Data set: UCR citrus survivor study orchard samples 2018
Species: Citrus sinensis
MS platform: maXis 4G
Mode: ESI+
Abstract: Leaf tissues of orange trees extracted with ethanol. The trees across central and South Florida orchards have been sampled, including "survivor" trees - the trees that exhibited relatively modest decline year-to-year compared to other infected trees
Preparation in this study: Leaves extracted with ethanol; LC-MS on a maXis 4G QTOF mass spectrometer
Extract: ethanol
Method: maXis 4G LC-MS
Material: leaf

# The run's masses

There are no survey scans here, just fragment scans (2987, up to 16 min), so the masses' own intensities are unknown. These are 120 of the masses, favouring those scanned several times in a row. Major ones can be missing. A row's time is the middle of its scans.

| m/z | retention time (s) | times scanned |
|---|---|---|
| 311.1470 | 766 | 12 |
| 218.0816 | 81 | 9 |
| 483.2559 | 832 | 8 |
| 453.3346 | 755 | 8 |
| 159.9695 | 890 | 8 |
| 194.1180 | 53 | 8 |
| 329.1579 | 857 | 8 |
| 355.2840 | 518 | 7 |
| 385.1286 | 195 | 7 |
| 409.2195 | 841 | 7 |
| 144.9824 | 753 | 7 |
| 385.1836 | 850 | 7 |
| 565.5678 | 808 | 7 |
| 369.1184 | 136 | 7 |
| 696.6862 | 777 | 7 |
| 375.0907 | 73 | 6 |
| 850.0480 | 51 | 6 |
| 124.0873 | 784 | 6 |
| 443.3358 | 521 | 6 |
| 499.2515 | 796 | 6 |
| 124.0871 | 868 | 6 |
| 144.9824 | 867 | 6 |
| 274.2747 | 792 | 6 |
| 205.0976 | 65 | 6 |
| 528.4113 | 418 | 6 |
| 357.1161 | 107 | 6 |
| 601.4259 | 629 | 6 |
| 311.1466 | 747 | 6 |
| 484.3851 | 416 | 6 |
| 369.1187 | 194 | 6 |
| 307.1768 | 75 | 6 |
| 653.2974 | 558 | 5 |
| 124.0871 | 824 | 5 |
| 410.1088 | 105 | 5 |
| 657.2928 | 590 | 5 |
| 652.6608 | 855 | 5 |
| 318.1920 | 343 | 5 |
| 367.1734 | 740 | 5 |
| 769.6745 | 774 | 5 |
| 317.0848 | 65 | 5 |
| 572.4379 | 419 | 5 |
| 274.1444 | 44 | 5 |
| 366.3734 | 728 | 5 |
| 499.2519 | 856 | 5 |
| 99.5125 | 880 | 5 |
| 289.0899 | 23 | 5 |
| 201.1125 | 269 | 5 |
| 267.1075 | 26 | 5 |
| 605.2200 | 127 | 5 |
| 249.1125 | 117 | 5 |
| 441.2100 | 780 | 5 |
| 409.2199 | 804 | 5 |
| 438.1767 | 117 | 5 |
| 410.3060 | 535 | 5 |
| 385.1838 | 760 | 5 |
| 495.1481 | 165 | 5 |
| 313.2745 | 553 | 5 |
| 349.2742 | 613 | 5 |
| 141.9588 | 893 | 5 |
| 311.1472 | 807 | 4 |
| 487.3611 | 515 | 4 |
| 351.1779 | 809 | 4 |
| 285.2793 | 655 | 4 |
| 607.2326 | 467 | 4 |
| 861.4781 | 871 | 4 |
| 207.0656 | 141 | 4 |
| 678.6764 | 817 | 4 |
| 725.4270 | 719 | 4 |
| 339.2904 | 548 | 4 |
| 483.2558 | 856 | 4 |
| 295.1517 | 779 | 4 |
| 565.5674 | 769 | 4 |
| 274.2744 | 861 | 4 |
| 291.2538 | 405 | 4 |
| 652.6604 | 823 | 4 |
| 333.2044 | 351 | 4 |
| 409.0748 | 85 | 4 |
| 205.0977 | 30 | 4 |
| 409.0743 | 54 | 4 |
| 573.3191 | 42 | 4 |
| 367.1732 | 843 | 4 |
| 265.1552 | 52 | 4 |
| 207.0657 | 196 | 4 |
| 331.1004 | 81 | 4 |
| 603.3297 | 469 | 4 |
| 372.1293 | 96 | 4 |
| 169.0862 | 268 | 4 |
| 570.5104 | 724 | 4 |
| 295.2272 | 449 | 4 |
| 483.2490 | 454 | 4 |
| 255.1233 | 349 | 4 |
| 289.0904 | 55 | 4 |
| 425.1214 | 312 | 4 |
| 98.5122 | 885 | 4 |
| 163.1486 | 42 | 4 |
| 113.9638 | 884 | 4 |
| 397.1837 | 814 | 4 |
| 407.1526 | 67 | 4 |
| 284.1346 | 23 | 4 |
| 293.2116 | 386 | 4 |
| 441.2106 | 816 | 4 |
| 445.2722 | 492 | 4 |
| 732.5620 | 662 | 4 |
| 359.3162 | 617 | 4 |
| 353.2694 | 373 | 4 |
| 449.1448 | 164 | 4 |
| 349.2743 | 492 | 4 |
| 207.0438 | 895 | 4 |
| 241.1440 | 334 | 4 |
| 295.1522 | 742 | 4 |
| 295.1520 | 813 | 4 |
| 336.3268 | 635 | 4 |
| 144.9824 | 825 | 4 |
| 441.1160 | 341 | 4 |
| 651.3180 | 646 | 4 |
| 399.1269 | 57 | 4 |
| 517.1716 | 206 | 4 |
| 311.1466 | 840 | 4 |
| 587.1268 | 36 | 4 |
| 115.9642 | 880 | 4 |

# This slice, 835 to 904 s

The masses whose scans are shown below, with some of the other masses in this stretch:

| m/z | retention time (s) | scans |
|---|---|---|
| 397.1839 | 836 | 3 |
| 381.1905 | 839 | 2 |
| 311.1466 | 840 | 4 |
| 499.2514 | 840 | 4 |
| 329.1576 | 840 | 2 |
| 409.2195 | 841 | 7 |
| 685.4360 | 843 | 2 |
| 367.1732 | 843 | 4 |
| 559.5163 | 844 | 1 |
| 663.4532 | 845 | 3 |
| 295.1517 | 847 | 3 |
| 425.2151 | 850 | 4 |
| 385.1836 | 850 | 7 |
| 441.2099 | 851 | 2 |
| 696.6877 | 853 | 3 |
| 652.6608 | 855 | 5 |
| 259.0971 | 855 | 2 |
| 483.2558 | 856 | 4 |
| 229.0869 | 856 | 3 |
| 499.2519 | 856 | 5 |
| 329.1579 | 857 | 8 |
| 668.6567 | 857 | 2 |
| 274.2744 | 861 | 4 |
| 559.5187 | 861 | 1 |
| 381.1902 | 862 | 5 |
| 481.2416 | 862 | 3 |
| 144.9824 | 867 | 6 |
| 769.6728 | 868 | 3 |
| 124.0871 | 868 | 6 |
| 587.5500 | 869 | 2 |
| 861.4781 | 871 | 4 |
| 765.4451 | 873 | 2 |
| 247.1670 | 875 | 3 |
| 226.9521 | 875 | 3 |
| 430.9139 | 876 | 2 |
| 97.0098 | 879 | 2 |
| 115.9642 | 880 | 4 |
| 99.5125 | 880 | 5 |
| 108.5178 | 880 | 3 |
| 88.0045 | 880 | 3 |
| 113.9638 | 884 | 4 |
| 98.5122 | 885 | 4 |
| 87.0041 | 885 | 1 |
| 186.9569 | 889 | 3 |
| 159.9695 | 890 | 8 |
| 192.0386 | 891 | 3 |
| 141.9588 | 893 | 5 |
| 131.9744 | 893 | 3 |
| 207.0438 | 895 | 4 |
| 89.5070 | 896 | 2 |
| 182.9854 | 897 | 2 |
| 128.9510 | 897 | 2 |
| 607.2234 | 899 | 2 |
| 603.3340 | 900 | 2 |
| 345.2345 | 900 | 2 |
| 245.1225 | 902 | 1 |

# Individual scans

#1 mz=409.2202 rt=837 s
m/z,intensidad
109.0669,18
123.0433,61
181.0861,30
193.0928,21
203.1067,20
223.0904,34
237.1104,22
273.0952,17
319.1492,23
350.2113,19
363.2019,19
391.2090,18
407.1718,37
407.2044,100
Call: Ion formula probably C20H34NaO7+. The call may need more than this one scan.

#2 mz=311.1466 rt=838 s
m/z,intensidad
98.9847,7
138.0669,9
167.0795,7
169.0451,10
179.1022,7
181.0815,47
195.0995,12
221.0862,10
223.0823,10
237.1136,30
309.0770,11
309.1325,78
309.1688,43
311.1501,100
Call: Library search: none. No confident formula.

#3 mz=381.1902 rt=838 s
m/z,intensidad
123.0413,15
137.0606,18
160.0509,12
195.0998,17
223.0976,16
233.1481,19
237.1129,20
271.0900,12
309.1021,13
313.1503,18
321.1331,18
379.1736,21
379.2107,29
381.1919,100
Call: Ion formula probably C20H29O7+. This scan alone may not settle the call.

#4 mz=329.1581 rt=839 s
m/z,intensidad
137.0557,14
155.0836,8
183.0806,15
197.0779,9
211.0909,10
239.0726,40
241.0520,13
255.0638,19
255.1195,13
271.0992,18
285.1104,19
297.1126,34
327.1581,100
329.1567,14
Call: Ion formula probably C14H26NaO7+. This ion alone may not settle the call. Much of the strong signal is not assigned to this ion.

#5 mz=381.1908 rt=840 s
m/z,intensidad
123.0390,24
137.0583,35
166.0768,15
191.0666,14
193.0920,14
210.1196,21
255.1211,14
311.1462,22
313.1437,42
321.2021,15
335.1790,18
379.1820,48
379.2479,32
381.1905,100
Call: Ion formula probably C20H29O7+. This scan alone may not settle the call.

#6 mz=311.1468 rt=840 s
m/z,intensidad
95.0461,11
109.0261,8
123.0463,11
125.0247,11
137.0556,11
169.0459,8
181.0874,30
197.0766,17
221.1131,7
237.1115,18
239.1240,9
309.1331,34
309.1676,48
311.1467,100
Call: Ion formula probably C14H24NaO6+. This scan alone may not settle the call.

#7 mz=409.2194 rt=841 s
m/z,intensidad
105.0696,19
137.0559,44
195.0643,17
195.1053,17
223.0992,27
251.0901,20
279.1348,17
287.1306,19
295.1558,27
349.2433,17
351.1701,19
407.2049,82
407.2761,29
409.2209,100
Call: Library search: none. No confident formula. Low-mass fragments fit 105.0696 C8H9+.

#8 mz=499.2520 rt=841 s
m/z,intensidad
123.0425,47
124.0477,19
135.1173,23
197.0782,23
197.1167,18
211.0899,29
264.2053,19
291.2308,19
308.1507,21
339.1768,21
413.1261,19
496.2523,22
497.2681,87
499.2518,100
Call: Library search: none. No confident formula. Low-mass fragments fit 135.1173 C10H15+.

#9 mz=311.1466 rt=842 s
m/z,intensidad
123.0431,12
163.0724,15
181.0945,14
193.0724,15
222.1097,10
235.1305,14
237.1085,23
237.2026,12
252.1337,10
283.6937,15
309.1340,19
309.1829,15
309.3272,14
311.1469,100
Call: Ion formula probably C14H24NaO6+. This scan alone may not settle the call.

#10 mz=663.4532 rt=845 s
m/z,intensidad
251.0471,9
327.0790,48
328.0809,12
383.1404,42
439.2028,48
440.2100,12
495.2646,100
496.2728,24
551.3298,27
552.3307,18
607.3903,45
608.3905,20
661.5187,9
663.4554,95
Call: Likely Tris(2,4-di-tert-butylphenyl)phosphate, CC(C)(C)c1ccc(OP(=O)(Oc2ccc(C(C)(C)C)cc2C(C)(C)C)Oc2ccc(C(C)(C)C)cc2C(C)(C)C)c(C(C)(C)C)c1 (C42H63O4P, [M+H]+).
Peak assignments:
- m/z 663.4554 precursor
- m/z 607.3903 C38H56O4P+ loss of C4H8
- m/z 551.3298 C34H48O4P+
- m/z 496.2728 C30H41O4P+•
- m/z 439.2028 C26H32O4P+
- m/z 383.1404 C22H24O4P+
- m/z 327.0790 C18H16O4P+
- m/z 251.0471 C12H12O4P+
Chance of each structure for C42H63O4P [M+H]+:
- 0.81 Tris(2,4-di-tert-butylphenyl)phosphate, CC(C)(C)c1ccc(OP(=O)(Oc2ccc(C(C)(C)C)cc2C(C)(C)C)Oc2ccc(C(C)(C)C)cc2C(C)(C)C)c(C(C)(C)C)c1
- 0.19 none of these

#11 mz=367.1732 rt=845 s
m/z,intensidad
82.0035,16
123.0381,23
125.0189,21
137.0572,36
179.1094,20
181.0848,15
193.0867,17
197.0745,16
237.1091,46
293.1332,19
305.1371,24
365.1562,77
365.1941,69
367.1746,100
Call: Ion formula probably C17H28NaO7+.

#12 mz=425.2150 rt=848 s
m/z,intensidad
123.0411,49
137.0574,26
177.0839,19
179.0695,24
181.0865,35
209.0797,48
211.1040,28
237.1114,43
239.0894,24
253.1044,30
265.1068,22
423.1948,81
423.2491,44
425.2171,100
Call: Ion formula probably C20H34NaO8+.

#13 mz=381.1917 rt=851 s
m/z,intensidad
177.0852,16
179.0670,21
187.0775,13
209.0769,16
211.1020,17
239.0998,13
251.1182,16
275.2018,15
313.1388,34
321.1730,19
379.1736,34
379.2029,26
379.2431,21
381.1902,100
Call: Ion formula probably C20H29O7+. Much of the strong signal is not assigned to this ion.

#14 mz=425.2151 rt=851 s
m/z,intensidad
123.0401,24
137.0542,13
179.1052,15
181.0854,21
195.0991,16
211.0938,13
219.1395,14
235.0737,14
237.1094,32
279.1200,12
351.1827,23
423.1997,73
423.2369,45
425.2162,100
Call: Ion formula probably C20H34NaO8+.

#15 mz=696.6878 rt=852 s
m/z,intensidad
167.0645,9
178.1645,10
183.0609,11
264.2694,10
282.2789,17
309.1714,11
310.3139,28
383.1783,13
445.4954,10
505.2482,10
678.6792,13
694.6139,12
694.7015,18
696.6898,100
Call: Ion formula probably C44H90NO4+.

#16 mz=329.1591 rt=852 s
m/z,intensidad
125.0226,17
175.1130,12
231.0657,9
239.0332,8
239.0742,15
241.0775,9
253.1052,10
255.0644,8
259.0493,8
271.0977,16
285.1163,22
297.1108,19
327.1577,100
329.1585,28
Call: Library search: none. No confident formula.

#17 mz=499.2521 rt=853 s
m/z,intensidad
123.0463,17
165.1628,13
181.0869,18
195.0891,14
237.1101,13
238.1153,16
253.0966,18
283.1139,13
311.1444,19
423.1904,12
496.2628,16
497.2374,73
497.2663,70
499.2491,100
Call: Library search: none. No confident formula.

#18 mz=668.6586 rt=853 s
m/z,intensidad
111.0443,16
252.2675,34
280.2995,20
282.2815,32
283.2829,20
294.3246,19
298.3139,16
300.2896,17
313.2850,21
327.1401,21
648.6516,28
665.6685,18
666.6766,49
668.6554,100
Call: Ion formula probably C42H86NO4+. This scan alone may not settle the call. Much of the strong signal is not assigned to this ion.

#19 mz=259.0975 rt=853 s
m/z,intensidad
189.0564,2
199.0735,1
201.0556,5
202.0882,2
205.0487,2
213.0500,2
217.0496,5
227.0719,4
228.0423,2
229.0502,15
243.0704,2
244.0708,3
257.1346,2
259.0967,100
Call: Ion formula C15H15O4+; adduct and structure open. This scan alone may not settle the call.
Peak assignments:
- m/z 259.0967 precursor
- m/z 229.0502 C13H9O4+ loss of C2H6
- m/z 217.0496 C12H9O4+ loss of C3H6
- m/z 201.0556 C12H9O3+ loss of C3H6O
Chance of each structure for C15H14O4 [M+H]+:
- 0.12 4-methoxy-8,8-dimethylpyrano[2,3-f]chromen-2-one, COc1cc(=O)oc2c3c(ccc12)OC(C)(C)C=C3
- 0.08 Xanthoxyletin, COc1c2c(cc3oc(=O)ccc13)OC(C)(C)C=C2
- 0.07 Alloxanthoxyletin, COc1cc2oc(=O)ccc2c2c1C=CC(C)(C)O2
- 0.04 5-Methoxyseselin, COc1cc2c(c3oc(=O)ccc13)C=CC(C)(C)O2
- 0.69 none of these

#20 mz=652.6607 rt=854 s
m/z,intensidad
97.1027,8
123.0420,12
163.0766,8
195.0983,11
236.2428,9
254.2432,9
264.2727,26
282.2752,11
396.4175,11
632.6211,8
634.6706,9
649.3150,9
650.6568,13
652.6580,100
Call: Ion formula probably C42H86NO3+. This scan alone may not settle the call.

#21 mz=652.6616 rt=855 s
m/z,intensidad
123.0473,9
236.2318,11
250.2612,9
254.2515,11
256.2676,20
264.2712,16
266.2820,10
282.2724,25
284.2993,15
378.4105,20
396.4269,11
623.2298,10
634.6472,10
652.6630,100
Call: Ion formula probably C42H86NO3+.

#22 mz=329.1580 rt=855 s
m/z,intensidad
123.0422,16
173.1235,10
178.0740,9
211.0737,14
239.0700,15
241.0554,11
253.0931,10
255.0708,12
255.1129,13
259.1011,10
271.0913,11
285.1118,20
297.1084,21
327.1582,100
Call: Ion formula probably C14H26NaO7+. This ion alone may not settle the call. Much of the strong signal is not assigned to this ion.

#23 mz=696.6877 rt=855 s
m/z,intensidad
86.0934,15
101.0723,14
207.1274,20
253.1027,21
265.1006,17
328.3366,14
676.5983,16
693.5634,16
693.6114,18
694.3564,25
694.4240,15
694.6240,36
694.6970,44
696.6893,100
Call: Ion formula probably C44H90NO4+. This scan alone may not settle the call. Much of the strong signal is not assigned to this ion.

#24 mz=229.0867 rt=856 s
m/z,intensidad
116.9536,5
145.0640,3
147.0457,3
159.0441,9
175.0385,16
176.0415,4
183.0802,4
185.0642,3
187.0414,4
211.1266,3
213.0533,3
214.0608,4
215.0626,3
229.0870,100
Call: Ion formula C14H13O3+; adduct and structure open.

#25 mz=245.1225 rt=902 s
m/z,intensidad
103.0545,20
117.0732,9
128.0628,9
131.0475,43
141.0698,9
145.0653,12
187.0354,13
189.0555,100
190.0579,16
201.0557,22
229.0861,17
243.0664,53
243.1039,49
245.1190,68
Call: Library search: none. No confident formula.

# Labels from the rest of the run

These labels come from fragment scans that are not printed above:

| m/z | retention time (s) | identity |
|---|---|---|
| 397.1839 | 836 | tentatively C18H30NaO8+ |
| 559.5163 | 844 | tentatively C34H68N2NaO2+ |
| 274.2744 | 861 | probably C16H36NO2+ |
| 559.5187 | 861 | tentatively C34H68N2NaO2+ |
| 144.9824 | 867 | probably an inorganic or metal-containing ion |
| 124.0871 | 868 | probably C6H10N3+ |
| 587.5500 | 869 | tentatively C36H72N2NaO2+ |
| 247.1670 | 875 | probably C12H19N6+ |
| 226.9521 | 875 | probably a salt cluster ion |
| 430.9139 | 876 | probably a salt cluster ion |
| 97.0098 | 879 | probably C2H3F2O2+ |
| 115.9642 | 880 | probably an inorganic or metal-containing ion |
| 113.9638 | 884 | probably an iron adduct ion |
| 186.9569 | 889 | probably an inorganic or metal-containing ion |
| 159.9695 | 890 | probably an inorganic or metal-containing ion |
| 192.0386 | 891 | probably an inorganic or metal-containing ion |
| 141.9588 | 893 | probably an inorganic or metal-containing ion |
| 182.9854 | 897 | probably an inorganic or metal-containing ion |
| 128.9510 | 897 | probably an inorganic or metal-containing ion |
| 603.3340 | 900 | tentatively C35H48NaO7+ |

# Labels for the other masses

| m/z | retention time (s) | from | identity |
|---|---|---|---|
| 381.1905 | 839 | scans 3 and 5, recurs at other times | tentatively C20H29O7+ (perhaps background, or a peak's tail) |
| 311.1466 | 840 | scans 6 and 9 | tentatively C14H24NaO6+ |
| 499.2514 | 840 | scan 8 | no label |
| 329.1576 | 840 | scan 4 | tentatively C14H26NaO7+ (the spectrum may be mixed) |
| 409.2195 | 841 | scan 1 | tentatively C20H34NaO7+ |
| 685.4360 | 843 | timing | probably [M+Na]+ of the molecule that gives 663.4532 (likely Tris(2,4-di-tert-butylphenyl)phosphate), usually a lab contaminant |
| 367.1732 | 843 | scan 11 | tentatively C17H28NaO7+ |
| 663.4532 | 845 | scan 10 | likely Tris(2,4-di-tert-butylphenyl)phosphate, C42H63O4P [M+H]+, usually a lab contaminant |
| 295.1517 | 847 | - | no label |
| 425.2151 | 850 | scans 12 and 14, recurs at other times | tentatively C20H34NaO8+ (perhaps background, or a peak's tail) |
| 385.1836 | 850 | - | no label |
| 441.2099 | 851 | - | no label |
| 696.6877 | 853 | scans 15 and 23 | tentatively C44H90NO4+ |
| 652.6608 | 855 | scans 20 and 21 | tentatively C42H86NO3+ |
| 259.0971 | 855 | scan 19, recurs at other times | probably C15H15O4+ (perhaps background, or a peak's tail) |
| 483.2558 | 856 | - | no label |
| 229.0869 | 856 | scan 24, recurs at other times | probably C14H13O3+ (perhaps background, or a peak's tail) |
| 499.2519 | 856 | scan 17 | no label |
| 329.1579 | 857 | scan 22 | tentatively C14H26NaO7+ (the spectrum may be mixed) |
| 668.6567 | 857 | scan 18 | tentatively C42H86NO4+ (the spectrum may be mixed) |
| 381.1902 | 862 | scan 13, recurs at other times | tentatively C20H29O7+ (the spectrum may be mixed) (perhaps background, or a peak's tail) |
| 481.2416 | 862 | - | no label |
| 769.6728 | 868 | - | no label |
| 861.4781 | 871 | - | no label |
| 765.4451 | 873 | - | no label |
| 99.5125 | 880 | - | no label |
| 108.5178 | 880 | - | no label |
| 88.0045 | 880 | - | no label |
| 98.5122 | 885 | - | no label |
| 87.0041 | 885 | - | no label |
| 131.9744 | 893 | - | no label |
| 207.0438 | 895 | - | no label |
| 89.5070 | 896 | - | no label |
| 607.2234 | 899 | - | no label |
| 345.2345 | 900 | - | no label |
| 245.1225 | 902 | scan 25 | no label |

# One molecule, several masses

- At 845 s, 2 masses probably come from one molecule, likely Tris(2,4-di-tert-butylphenyl)phosphate (C42H63O4P), usually a lab contaminant: 663.4532 [M+H]+ and 685.4360 [M+Na]+.